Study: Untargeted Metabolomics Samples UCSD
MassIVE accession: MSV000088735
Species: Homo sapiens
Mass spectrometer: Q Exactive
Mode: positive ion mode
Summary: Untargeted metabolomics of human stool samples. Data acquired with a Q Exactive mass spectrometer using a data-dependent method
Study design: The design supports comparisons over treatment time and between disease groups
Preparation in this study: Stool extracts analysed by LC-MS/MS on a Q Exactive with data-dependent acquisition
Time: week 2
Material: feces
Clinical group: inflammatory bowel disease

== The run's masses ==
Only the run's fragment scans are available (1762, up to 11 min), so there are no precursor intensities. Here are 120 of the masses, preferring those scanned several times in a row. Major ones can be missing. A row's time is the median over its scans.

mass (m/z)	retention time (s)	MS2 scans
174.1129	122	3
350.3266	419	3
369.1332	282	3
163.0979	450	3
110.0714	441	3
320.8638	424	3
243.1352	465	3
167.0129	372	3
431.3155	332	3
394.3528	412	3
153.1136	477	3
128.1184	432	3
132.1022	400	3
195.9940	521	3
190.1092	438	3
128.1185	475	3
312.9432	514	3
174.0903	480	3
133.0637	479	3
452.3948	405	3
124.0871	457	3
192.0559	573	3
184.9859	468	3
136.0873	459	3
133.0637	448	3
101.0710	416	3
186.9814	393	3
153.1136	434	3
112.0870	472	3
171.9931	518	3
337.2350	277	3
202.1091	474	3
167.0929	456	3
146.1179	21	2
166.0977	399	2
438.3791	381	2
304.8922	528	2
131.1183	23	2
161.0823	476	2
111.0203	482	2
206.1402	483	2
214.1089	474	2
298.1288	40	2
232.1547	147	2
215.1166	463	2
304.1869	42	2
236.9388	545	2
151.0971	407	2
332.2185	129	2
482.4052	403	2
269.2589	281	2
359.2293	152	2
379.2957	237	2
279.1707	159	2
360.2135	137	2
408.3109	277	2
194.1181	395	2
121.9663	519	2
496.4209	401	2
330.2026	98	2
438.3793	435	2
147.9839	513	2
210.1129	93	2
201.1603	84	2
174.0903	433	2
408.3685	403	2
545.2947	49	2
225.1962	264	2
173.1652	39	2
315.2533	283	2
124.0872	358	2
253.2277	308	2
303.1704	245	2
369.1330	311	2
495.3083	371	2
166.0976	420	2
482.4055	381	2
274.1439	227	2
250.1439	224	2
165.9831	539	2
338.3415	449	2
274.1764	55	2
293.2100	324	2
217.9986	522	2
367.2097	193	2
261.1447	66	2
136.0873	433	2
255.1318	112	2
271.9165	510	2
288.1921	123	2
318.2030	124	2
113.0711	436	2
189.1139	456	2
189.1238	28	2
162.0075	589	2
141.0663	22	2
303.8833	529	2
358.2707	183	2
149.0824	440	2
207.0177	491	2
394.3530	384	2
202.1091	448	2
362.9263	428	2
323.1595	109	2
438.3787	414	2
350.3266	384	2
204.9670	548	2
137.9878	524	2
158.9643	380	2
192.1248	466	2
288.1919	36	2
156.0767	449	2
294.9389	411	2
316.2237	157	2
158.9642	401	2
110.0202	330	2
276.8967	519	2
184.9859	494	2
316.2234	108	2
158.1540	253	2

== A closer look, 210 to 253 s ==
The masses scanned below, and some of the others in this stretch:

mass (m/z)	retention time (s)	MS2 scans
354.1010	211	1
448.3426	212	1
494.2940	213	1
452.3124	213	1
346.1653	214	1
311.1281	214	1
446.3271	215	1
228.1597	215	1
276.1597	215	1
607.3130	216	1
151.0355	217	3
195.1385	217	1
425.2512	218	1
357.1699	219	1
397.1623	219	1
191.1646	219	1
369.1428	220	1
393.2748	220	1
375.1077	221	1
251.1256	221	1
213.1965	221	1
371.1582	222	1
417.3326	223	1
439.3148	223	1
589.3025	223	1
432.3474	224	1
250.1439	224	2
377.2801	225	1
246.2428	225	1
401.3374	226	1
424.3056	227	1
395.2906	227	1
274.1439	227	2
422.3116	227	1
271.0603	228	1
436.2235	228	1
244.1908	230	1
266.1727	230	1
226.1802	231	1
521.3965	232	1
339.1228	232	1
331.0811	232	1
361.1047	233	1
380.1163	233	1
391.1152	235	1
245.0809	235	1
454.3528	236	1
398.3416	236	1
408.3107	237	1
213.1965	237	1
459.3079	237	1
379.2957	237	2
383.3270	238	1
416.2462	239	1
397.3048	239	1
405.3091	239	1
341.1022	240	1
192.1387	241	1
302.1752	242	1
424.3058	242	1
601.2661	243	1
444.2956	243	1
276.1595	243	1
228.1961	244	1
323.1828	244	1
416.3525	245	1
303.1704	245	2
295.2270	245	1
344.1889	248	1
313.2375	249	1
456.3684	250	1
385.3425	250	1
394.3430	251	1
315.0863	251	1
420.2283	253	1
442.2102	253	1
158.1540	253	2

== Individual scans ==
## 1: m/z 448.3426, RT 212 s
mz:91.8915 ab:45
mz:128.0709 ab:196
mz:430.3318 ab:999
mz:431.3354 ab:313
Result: The ion is C27H46NO4+. Class: Steroids and steroid derivatives.
Fragment ions:
m/z 430.3318 C27H44NO3+ (loss of H2O)
m/z 128.0709 C6H10NO2+

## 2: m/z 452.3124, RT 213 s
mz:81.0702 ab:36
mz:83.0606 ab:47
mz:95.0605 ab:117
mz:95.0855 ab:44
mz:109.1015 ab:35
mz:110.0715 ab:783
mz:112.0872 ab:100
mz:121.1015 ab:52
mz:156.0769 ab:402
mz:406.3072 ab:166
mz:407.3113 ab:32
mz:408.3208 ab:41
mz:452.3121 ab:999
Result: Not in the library, but it fragments like FA 18:2 amide of histidine offset by +34.0055 = +H2O2. That gives C24H41N3O5 ([M+H]+). Treat the relationship as a lead only.
Fragment ions:
m/z 452.3121 C24H42N3O5+ (precursor)
m/z 406.3072 C23H40N3O3+ (loss of CH2O2)
m/z 156.0769 C6H10N3O2+
m/z 112.0872 C5H10N3+
m/z 110.0715 C5H8N3+
m/z 95.0855 C7H11+
m/z 95.0605 C5H7N2+
m/z 83.0606 C4H7N2+
m/z 81.0702 C6H9+

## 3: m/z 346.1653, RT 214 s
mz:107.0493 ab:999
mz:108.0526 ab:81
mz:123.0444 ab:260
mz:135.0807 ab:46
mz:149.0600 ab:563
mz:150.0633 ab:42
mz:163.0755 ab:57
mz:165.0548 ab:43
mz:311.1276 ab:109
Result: The ion is C19H24NO5+. Class: Diarylheptanoids.
Fragment ions:
m/z 311.1276 C19H19O4+ (loss of H2O + NH3)
m/z 165.0548 C9H9O3+ (loss of C10H15NO2)
m/z 163.0755 C10H11O2+ (loss of C9H13NO3)
m/z 149.0600 C9H9O2+ (loss of C10H15NO3)
m/z 135.0807 C9H11O+
m/z 123.0444 C7H7O2+
m/z 107.0493 C7H7O+

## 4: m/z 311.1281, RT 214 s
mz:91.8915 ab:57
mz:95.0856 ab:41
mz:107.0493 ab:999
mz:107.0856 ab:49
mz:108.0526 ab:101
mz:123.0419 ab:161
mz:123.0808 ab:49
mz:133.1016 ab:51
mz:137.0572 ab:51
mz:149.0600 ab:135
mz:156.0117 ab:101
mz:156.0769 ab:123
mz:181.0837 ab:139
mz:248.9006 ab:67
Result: Ion formula probably C19H19O4+.
Fragment ions:
m/z 149.0600 C9H9O2+ (loss of C10H10O2)
m/z 133.1016 C10H13+ (loss of C9H6O4)
m/z 123.0808 C8H11O+ (loss of C11H8O3)
m/z 107.0856 C8H11+
m/z 107.0493 C7H7O+
m/z 95.0856 C7H11+

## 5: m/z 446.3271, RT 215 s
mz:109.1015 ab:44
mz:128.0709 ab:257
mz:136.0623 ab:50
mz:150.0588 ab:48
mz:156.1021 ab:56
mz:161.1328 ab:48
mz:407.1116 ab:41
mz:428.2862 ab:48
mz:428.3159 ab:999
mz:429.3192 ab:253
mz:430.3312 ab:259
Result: The ion is C27H44NO4+. Class: Steroids and steroid derivatives.
Fragment ions:
m/z 428.3159 C27H42NO3+ (loss of H2O)
m/z 161.1328 C12H17+
m/z 156.1021 C8H14NO2+
m/z 128.0709 C6H10NO2+
m/z 109.1015 C8H13+

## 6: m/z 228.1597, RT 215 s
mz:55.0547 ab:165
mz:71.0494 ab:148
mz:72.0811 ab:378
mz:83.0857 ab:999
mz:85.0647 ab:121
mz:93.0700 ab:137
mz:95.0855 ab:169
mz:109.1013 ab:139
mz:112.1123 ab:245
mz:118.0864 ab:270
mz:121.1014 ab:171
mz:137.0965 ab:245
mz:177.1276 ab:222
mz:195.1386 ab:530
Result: Likely formula C12H21NO3 ([M+H]+, ion C12H22NO3+).
Fragment ions:
m/z 137.0965 C9H13O+ (loss of C3H9NO2)
m/z 121.1014 C9H13+ (loss of C3H9NO3)
m/z 118.0864 C5H12NO2+ (loss of C7H10O)
m/z 112.1123 C7H14N+ (loss of C5H8O3)
m/z 109.1013 C8H13+ (loss of C4H9NO3)
m/z 95.0855 C7H11+ (loss of C5H11NO3)
m/z 93.0700 C7H9+ (loss of C5H13NO3)
m/z 85.0647 C5H9O+ (loss of C7H13NO2)
m/z 83.0857 C6H11+ (loss of C6H11NO3)
m/z 72.0811 C4H10N+ (loss of C8H12O3)
m/z 71.0494 C4H7O+ (loss of C8H15NO2)
m/z 55.0547 C4H7+ (loss of C8H15NO3)
Chance of each structure for C12H21NO3 [M+H]+:
0.45 2-(cyclohexanecarbonylamino)-3-methylbutanoic acid, CC(C)C(NC(=O)C1CCCCC1)C(=O)O
0.55 not listed

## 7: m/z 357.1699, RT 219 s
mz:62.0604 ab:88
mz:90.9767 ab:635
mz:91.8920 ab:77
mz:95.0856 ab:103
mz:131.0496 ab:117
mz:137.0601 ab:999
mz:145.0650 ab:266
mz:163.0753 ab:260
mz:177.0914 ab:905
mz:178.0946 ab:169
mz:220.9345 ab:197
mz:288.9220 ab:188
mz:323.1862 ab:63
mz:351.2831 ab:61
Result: Small ions: 137.0601 C8H9O2+, 95.0856 C7H11+, 62.0604 C2H8NO+.

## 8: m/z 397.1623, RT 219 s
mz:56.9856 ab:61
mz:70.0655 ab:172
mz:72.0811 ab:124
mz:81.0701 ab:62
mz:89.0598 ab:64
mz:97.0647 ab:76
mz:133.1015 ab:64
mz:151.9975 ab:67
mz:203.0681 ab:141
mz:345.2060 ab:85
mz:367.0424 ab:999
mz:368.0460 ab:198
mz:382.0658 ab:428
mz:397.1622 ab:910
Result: Small ions: 133.1015 C10H13+, 97.0647 C6H9O+, 89.0598 C4H9O2+, 81.0701 C6H9+, 72.0811 C4H10N+, 70.0655 C4H8N+. Possible markers: 70.0655 (proline immonium).

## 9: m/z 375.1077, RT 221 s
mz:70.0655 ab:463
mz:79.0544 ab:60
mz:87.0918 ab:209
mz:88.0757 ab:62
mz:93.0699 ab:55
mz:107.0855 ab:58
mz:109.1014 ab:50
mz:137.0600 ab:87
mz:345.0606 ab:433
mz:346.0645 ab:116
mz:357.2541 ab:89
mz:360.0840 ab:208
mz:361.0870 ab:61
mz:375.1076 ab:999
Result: Small ions: 137.0600 C8H9O2+, 109.1014 C8H13+, 107.0855 C8H11+, 93.0699 C7H9+, 88.0757 C4H10NO+, 87.0918 C4H11N2+, 79.0544 C6H7+, 70.0655 C4H8N+. Possible markers: 70.0655 (proline immonium).

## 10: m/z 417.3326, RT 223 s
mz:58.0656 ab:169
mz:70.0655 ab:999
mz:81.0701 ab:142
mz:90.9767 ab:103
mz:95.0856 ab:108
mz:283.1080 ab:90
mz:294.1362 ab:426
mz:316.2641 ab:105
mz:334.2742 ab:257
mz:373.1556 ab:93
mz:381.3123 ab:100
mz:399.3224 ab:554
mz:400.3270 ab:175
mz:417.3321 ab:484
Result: Ion formula probably C22H45N2O5+. Another ion of the same compound would help confirm this.
Fragment ions:
m/z 417.3321 C22H45N2O5+ (precursor)
m/z 399.3224 C22H43N2O4+ (loss of H2O)
m/z 381.3123 C22H41N2O3+ (loss of 2 H2O)
m/z 334.2742 C21H36NO2+
m/z 316.2641 C21H34NO+
m/z 95.0856 C7H11+
m/z 81.0701 C6H9+
m/z 70.0655 C4H8N+
m/z 58.0656 C3H8N+

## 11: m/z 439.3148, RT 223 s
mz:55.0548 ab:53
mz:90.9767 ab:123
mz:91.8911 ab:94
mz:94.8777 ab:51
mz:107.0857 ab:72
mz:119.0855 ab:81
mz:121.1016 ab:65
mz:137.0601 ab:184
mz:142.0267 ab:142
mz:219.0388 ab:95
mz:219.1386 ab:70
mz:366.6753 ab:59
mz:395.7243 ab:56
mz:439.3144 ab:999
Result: Small ions: 137.0601 C8H9O2+, 121.1016 C9H13+, 119.0855 C9H11+, 107.0857 C8H11+, 55.0548 C4H7+.

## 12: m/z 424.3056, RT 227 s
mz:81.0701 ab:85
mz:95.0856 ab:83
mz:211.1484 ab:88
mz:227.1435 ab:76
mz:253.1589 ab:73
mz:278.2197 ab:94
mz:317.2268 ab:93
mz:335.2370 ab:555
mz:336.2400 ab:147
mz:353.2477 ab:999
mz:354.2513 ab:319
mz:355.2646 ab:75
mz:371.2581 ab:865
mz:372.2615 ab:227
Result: Likely 3-Dehydrocholic acid, CC(CCC(=O)O)C1CCC2C3C(O)CC4CC(=O)CCC4(C)C3CC(O)C12C or a close isomer (C24H38O5, [M+NH4]+).
Fragment ions:
m/z 371.2581 C24H35O3+ (loss of 2 H2O + NH3)
m/z 353.2477 C24H33O2+
m/z 335.2370 C24H31O+
m/z 227.1435 C16H19O+
m/z 211.1484 C16H19+
m/z 95.0856 C7H11+
m/z 81.0701 C6H9+
Chance of each structure for C24H38O5 [M+NH4]+:
0.38 3-Dehydrocholic acid, CC(CCC(=O)O)C1CCC2C3C(O)CC4CC(=O)CCC4(C)C3CC(O)C12C
0.62 not listed

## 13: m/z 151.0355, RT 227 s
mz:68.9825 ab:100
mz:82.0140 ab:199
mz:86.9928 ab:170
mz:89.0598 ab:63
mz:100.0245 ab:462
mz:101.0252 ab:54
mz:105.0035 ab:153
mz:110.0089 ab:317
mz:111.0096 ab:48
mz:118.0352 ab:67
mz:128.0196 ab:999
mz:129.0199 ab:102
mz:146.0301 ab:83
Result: Likely magnesium adduct ion: MgC5H7N2O2+.

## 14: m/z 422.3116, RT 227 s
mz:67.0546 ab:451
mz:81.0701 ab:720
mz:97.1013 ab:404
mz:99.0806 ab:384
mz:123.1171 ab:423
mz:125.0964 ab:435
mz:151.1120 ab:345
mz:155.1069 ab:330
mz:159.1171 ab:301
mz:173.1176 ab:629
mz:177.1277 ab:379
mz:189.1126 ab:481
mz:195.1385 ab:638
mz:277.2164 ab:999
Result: Likely the lipid MG 18:1;O3 (C21H40O7, [M+NH4]+).
Fragment ions:
m/z 277.2164 C18H29O2+
m/z 195.1385 C12H19O2+
m/z 189.1126 C9H17O4+
m/z 177.1277 C12H17O+
m/z 173.1176 C9H17O3+
m/z 159.1171 C12H15+
m/z 155.1069 C9H15O2+
m/z 151.1120 C10H15O+
m/z 125.0964 C8H13O+
m/z 123.1171 C9H15+
m/z 99.0806 C6H11O+
m/z 97.1013 C7H13+
m/z 81.0701 C6H9+
m/z 67.0546 C5H7+

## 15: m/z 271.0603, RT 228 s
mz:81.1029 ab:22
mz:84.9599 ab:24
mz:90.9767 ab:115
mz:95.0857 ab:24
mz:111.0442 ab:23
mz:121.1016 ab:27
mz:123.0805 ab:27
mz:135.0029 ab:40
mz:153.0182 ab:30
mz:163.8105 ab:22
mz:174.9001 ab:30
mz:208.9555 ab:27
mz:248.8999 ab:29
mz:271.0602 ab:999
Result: Ion formula probably C15H11O5+. This scan alone may not settle the call.

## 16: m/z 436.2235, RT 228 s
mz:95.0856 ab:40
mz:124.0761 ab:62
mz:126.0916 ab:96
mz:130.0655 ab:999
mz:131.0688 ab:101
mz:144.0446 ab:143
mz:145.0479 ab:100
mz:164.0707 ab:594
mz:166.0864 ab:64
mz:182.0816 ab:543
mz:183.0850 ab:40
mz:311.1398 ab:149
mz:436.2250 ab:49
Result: Ion formula probably C25H30N3O4+.
Fragment ions:
m/z 436.2250 C25H30N3O4+ (precursor)
m/z 311.1398 C18H19N2O3+ (loss of C7H11NO)
m/z 182.0816 C9H12NO3+
m/z 166.0864 C9H12NO2+
m/z 164.0707 C9H10NO2+
m/z 144.0446 C9H6NO+
m/z 130.0655 C9H8N+
m/z 126.0916 C7H12NO+
m/z 124.0761 C7H10NO+
m/z 95.0856 C7H11+

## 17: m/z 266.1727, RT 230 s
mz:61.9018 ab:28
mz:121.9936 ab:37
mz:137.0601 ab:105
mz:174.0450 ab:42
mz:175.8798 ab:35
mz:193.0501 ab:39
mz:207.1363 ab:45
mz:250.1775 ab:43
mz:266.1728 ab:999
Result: [M+Na]+ of C13H25NO3; best candidate, uncertain: Val-C8:0, CCCCCCCC(=O)NC(C(=O)O)C(C)C.

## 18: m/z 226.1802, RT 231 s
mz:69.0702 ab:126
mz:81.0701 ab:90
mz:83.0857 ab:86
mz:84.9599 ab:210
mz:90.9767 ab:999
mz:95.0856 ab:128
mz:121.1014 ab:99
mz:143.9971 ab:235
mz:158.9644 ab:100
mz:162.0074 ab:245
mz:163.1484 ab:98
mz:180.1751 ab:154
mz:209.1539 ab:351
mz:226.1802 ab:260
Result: Ion formula probably C13H24NO2+. Some main peaks are unassigned, so the spectrum may be mixed.

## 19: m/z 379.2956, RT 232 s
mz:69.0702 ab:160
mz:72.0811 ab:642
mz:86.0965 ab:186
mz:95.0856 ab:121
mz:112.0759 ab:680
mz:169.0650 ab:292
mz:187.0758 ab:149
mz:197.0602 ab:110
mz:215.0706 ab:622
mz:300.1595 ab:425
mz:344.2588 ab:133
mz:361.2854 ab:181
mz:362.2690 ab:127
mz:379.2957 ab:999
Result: Likely formula C22H38N2O3 ([M+H]+, ion C22H39N2O3+).
Fragment ions:
m/z 379.2957 C22H39N2O3+ (precursor)
m/z 362.2690 C22H36NO3+ (loss of NH3)
m/z 361.2854 C22H37N2O2+ (loss of H2O)
m/z 344.2588 C22H34NO2+ (loss of H2O + NH3)
m/z 187.0758 C12H11O2+
m/z 169.0650 C12H9O+
m/z 112.0759 C6H10NO+
m/z 95.0856 C7H11+
m/z 86.0965 C5H12N+
m/z 72.0811 C4H10N+
m/z 69.0702 C5H9+

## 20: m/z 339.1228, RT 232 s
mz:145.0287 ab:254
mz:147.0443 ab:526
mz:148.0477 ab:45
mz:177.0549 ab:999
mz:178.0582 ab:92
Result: Level 3: C20H18O5 | [M+H]+ | Demethoxycurcumin or isomer | c1cc(C=CC(=O)CC(=O)C=Cc2ccc(O)c(OC)c2)ccc1O.
Fragment ions:
m/z 177.0549 C10H9O3+ (loss of C10H10O2)
m/z 147.0443 C9H7O2+ (loss of C11H12O3)
m/z 145.0287 C9H5O2+ (loss of C11H14O3)

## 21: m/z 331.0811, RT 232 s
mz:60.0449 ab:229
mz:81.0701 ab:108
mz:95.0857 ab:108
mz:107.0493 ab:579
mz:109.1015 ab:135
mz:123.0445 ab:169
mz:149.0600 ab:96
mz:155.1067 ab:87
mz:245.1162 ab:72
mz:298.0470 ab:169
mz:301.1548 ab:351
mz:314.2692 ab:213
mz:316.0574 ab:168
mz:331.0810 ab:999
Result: Small ions: 123.0445 C7H7O2+, 109.1015 C8H13+, 107.0493 C7H7O+, 95.0857 C7H11+, 81.0701 C6H9+, 60.0449 C2H6NO+.

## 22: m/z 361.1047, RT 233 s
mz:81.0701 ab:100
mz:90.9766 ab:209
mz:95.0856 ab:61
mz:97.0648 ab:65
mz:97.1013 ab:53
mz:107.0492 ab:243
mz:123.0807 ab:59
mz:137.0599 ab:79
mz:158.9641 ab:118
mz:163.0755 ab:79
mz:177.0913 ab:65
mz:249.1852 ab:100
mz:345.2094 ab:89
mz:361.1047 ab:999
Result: Appears at about the same time as scan 20, and the two masses fit one molecule, C20H18O5, as [M+H]+ there and [M+Na]+ here. That would make the ion C20H18NaO5+.

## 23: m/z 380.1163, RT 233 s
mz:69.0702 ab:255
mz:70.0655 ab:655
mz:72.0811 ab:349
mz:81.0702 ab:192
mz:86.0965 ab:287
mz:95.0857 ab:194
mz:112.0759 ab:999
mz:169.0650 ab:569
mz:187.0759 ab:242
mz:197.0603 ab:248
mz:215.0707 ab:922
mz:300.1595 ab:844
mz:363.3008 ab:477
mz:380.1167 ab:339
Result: Ion formula probably C18H22NO6S+.
Fragment ions:
m/z 380.1167 C18H22NO6S+ (precursor)
m/z 300.1595 C18H22NO3+ (loss of SO3)
m/z 215.0707 C13H11O3+ (loss of C5H11NO3S)
m/z 197.0603 C13H9O2+ (loss of C5H13NO4S)
m/z 187.0759 C12H11O2+ (loss of C6H11NO4S)
m/z 169.0650 C12H9O+
m/z 112.0759 C6H10NO+
m/z 95.0857 C7H11+
m/z 86.0965 C5H12N+
m/z 81.0702 C6H9+
m/z 72.0811 C4H10N+
m/z 70.0655 C4H8N+
m/z 69.0702 C5H9+
Chance of each structure for C18H21NO6S [M+H]+:
0.05 O=C(C=CC=CC=Cc1ccc(OS(=O)(=O)O)c(O)c1)N1CCCCC1 (in silico)
0.05 O=C(C=CC=CC=Cc1ccc(O)c(OS(=O)(=O)O)c1)N1CCCCC1 (in silico)
0.90 not listed

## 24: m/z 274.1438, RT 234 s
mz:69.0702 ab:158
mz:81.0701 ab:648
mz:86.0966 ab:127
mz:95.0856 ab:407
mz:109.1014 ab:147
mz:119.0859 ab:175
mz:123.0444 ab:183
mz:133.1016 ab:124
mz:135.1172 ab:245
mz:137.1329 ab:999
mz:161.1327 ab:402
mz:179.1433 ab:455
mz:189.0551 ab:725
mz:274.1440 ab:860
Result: [M+H]+ of C16H19NO3; best candidate, uncertain: O=C(C=CC=Cc1ccc(O)c(O)c1)N1CCCCC1.
Fragment ions:
m/z 274.1440 C16H20NO3+ (precursor)
m/z 189.0551 C11H9O3+ (loss of C5H11N)
m/z 161.1327 C12H17+ (loss of C4H3NO3)
m/z 137.1329 C10H17+ (loss of C6H3NO3)
m/z 135.1172 C10H15+ (loss of C6H5NO3)
m/z 133.1016 C10H13+ (loss of C6H7NO3)
m/z 123.0444 C7H7O2+ (loss of C9H13NO)
m/z 119.0859 C9H11+ (loss of C7H9NO3)
m/z 109.1014 C8H13+ (loss of C8H7NO3)
m/z 95.0856 C7H11+ (loss of C9H9NO3)
m/z 86.0966 C5H12N+ (loss of C11H8O3)
m/z 81.0701 C6H9+ (loss of C10H11NO3)
m/z 69.0702 C5H9+
Chance of each structure for C16H19NO3 [M+H]+:
0.52 O=C(C=CC=Cc1ccc(O)c(O)c1)N1CCCCC1
0.48 not listed

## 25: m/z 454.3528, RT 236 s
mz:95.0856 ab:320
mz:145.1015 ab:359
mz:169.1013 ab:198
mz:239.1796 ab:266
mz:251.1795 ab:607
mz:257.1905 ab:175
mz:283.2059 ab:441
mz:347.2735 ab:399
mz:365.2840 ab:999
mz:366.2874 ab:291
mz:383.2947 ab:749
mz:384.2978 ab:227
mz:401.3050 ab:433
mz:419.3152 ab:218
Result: Likely formula C26H44O5 ([M+NH4]+, ion C26H48NO5+). Class: Steroids and steroid derivatives.
Fragment ions:
m/z 419.3152 C26H43O4+ (loss of H2O + NH3)
m/z 401.3050 C26H41O3+ (loss of 2 H2O + NH3)
m/z 383.2947 C26H39O2+
m/z 365.2840 C26H37O+
m/z 239.1796 C18H23+
m/z 169.1013 C13H13+
m/z 145.1015 C11H13+
m/z 95.0856 C7H11+

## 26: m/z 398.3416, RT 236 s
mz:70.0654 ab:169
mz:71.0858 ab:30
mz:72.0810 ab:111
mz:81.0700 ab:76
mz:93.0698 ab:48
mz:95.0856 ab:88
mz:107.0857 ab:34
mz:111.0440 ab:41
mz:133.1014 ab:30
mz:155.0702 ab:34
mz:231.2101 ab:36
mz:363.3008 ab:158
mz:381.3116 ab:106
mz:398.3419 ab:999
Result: Ion formula probably C27H44NO+.

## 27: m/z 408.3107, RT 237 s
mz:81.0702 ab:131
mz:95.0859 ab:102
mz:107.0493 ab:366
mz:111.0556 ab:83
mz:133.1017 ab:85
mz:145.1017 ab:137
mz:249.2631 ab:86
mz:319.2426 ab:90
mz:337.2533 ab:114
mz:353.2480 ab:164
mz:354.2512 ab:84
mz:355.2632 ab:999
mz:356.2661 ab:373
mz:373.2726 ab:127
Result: [M+NH4]+ of C24H38O4; a weak lead is 7alpha-hydroxy-3-oxo-5beta-cholan-24-oate, CC(CCC(=O)O)C1CCC2C3C(O)CC4CC(=O)CCC4(C)C3CCC12C or something close to it.
Fragment ions:
m/z 355.2632 C24H35O2+ (loss of 2 H2O + NH3)
m/z 337.2533 C24H33O+
m/z 319.2426 C24H31+
m/z 145.1017 C11H13+
m/z 133.1017 C10H13+
m/z 107.0493 C7H7O+
m/z 95.0859 C7H11+
m/z 81.0702 C6H9+
Chance of each structure for C24H38O4 [M+NH4]+:
0.26 7alpha-hydroxy-3-oxo-5beta-cholan-24-oate, CC(CCC(=O)O)C1CCC2C3C(O)CC4CC(=O)CCC4(C)C3CCC12C
0.13 3a,7k-chenodeoxy-cholic-acid, CC(CCC(=O)O)C1CCC2C3C(=O)CC4CC(O)CCC4(C)C3CCC12C
0.11 12alpha-hydroxy-3-oxo-5beta-cholan-24-oate, CC(CCC(=O)O)C1CCC2C3CCC4CC(=O)CCC4(C)C3CC(O)C12C
0.07 Apocholic acid, CC(CCC(=O)O)C1CCC2=C3CCC4CC(O)CCC4(C)C3CC(O)C21C
0.04 CC(CCC(=O)O)C1CCC2C3CC(=O)C4CC(O)CCC4(C)C3CCC12C
0.39 not listed

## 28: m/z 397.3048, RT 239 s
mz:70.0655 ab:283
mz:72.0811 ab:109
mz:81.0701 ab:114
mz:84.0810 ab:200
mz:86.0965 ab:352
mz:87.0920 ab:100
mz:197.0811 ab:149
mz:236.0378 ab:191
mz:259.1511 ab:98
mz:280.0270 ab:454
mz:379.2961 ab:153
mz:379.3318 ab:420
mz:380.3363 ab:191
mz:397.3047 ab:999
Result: Ion formula probably C22H41N2O4+. This scan alone may not settle the call.

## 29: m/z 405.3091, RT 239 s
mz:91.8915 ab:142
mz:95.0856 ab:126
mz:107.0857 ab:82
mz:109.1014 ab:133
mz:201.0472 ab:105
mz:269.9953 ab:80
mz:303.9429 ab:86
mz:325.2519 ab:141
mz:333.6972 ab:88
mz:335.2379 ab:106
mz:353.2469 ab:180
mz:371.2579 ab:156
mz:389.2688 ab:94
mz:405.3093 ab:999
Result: The ion is C22H42N2NaO3+. Another ion of the same compound would help confirm this.

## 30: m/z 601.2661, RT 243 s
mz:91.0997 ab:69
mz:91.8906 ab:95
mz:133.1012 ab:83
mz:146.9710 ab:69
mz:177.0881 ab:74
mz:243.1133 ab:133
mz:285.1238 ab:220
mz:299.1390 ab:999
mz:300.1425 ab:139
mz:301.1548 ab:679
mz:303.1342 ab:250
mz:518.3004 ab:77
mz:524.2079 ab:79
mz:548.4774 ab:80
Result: Likely formula C33H36N4O7 ([M+H]+, ion C33H37N4O7+).
Fragment ions:
m/z 524.2079 C32H30NO6+ (loss of CH7N3O)
m/z 303.1342 C16H19N2O4+
m/z 301.1548 C17H21N2O3+
m/z 299.1390 C17H19N2O3+
m/z 285.1238 C16H17N2O3+
m/z 243.1133 C14H15N2O2+
m/z 177.0881 C6H13N2O4+
m/z 133.1012 C10H13+

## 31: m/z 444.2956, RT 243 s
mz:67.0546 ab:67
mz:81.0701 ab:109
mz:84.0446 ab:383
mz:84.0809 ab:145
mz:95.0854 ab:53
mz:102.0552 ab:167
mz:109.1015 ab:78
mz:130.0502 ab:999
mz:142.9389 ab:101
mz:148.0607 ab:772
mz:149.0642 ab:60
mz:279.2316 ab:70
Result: [M+H]+ of C23H41NO7; a weak lead is 2-(17-carboxyheptadecanoylamino)pentanedioic acid, O=C(O)CCCCCCCCCCCCCCCCC(=O)NC(CCC(=O)O)C(=O)O or something close to it. Class: Carboxylic acids and derivatives.
Fragment ions:
m/z 279.2316 C18H31O2+ (loss of C5H11NO5)
m/z 148.0607 C5H10NO4+
m/z 130.0502 C5H8NO3+
m/z 109.1015 C8H13+
m/z 102.0552 C4H8NO2+
m/z 95.0854 C7H11+
m/z 84.0809 C5H10N+
m/z 84.0446 C4H6NO+
m/z 81.0701 C6H9+
m/z 67.0546 C5H7+
Chance of each structure for C23H41NO7 [M+H]+:
0.17 2-(17-carboxyheptadecanoylamino)pentanedioic acid, O=C(O)CCCCCCCCCCCCCCCCC(=O)NC(CCC(=O)O)C(=O)O
0.05 O=C(O)CCC(NC(=O)CCCCCCCC1OC1CCCCCCCCO)C(=O)O (in silico)
0.04 CCCCCCC(O)CC1OC1CCCCCCCC(=O)NC(CCC(=O)O)C(=O)O (in silico)
0.74 not listed

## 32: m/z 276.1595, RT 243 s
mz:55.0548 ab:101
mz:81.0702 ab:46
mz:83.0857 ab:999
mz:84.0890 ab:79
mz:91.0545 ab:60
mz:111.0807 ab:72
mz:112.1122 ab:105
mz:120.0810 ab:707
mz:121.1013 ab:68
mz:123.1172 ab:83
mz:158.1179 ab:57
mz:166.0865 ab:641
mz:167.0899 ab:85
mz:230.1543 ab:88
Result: [M+H]+ of C16H21NO3; best candidate, uncertain: N-(cyclohexylcarbonyl)phenylalanine, O=C(NC(Cc1ccccc1)C(=O)O)C1CCCCC1. Class: Carboxylic acids and derivatives.
Fragment ions:
m/z 230.1543 C15H20NO+ (loss of CH2O2)
m/z 166.0865 C9H12NO2+ (loss of C7H10O)
m/z 158.1179 C8H16NO2+ (loss of C8H6O)
m/z 123.1172 C9H15+ (loss of C7H7NO3)
m/z 121.1013 C9H13+ (loss of C7H9NO3)
m/z 120.0810 C8H10N+ (loss of C8H12O3)
m/z 112.1122 C7H14N+ (loss of C9H8O3)
m/z 111.0807 C7H11O+ (loss of C9H11NO2)
m/z 91.0545 C7H7+ (loss of C9H15NO3)
m/z 83.0857 C6H11+ (loss of C10H11NO3)
m/z 81.0702 C6H9+ (loss of C10H13NO3)
m/z 55.0548 C4H7+
Chance of each structure for C16H21NO3 [M+H]+:
0.68 N-(cyclohexylcarbonyl)phenylalanine, O=C(NC(Cc1ccccc1)C(=O)O)C1CCCCC1
0.32 not listed

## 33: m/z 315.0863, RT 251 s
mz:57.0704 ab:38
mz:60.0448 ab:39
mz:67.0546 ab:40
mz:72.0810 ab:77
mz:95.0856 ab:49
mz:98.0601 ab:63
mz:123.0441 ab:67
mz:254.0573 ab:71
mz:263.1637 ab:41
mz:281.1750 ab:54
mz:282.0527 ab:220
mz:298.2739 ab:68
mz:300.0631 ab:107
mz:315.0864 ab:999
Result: Small ions: 123.0441 C7H7O2+, 98.0601 C5H8NO+, 95.0856 C7H11+, 72.0810 C4H10N+, 67.0546 C5H7+, 60.0448 C2H6NO+, 57.0704 C4H9+.

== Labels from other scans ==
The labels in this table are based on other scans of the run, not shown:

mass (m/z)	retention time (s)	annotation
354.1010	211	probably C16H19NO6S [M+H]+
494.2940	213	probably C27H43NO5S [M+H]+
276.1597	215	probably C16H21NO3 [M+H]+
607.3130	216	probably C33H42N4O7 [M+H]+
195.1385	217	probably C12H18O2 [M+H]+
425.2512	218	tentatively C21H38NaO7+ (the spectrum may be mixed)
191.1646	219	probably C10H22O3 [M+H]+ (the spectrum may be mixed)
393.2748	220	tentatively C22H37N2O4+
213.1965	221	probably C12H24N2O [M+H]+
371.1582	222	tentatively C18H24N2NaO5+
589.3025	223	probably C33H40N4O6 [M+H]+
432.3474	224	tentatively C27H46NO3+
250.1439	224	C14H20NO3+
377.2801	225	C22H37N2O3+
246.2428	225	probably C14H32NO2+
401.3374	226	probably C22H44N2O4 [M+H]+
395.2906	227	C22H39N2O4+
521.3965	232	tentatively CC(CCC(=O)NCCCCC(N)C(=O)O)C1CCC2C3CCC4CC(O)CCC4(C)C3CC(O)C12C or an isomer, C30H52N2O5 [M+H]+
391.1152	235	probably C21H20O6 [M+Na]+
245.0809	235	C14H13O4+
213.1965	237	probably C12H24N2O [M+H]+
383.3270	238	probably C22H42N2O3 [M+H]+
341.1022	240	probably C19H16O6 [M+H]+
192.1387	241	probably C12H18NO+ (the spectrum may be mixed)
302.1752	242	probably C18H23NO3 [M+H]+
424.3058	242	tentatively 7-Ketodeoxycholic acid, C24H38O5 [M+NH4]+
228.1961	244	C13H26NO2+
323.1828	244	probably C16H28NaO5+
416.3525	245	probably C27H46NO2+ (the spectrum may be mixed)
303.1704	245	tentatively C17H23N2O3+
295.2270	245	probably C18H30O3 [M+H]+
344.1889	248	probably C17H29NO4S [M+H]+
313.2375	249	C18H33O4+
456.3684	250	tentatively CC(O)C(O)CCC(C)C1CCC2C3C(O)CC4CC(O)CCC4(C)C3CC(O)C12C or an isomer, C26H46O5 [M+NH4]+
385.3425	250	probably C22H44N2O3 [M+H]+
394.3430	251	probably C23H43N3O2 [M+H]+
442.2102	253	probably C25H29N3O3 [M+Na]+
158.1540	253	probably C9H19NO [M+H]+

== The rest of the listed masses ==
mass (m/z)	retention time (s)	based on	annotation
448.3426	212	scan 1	C27H46NO4+
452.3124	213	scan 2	probably C24H41N3O5 [M+H]+
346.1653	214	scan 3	C19H24NO5+
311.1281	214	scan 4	tentatively C19H19O4+
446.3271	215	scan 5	C27H44NO4+
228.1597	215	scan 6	probably C12H21NO3 [M+H]+
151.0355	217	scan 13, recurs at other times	probably a magnesium adduct ion (perhaps background, or a peak's tail)
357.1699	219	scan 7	unknown
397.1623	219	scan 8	unknown
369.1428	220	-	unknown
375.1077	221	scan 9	unknown
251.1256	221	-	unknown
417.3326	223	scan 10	tentatively C22H45N2O5+
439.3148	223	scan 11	unknown
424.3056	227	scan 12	likely 3-Dehydrocholic acid or an isomer, C24H38O5 [M+NH4]+
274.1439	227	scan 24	tentatively O=C(C=CC=Cc1ccc(O)c(O)c1)N1CCCCC1, C16H19NO3 [M+H]+
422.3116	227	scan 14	likely MG 18:1;O3, C21H40O7 [M+NH4]+
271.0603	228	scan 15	tentatively C15H11O5+
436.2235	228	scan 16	tentatively C25H30N3O4+
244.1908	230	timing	probably [M+H]+ of the molecule that gives 266.1727 (tentatively Val-C8:0)
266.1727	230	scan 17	tentatively Val-C8:0, C13H25NO3 [M+Na]+
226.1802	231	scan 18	tentatively C13H24NO2+ (the spectrum may be mixed)
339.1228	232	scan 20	tentatively Demethoxycurcumin or an isomer, C20H18O5 [M+H]+
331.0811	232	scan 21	unknown
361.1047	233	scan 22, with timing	probably [M+Na]+ of the molecule that gives 339.1228 (tentatively Demethoxycurcumin or an isomer)
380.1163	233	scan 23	tentatively C18H22NO6S+
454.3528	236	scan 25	probably C26H44O5 [M+NH4]+
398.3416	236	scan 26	tentatively C27H44NO+
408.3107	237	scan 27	tentatively 7alpha-hydroxy-3-oxo-5beta-cholan-24-oate or an isomer, C24H38O4 [M+NH4]+
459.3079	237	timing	probably [M+Na]+ of the molecule that gives 454.3528 (C26H44O5)
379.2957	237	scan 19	probably C22H38N2O3 [M+H]+
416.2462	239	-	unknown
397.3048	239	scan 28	tentatively C22H41N2O4+
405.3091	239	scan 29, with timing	probably [M+Na]+ of the molecule that gives 383.3270 (C22H42N2O3)
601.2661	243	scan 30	probably C33H36N4O7 [M+H]+
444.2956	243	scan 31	tentatively 2-(17-carboxyheptadecanoylamino)pentanedioic acid or an isomer, C23H41NO7 [M+H]+
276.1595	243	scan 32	tentatively N-(cyclohexylcarbonyl)phenylalanine, C16H21NO3 [M+H]+
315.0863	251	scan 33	unknown
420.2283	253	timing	probably [M+H]+ of the molecule that gives 442.2102 (C25H29N3O3)

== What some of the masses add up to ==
- At 230 s, 2 masses probably come from one molecule, tentatively Val-C8:0 (C13H25NO3): 266.1727 [M+Na]+ and 244.1908 [M+H]+.
- At 232 s, 2 masses probably come from one molecule, tentatively Demethoxycurcumin or an isomer (C20H18O5): 339.1228 [M+H]+ and 361.1047 [M+Na]+.
- At 236 s, 2 masses probably come from one molecule, C26H44O5: 454.3528 [M+NH4]+ and 459.3079 [M+Na]+.
- At 238 s, 2 masses probably come from one molecule, C22H42N2O3: 383.3270 [M+H]+ and 405.3091 [M+Na]+.
- At 253 s, 2 masses probably come from one molecule, C25H29N3O3: 442.2102 [M+Na]+ and 420.2283 [M+H]+.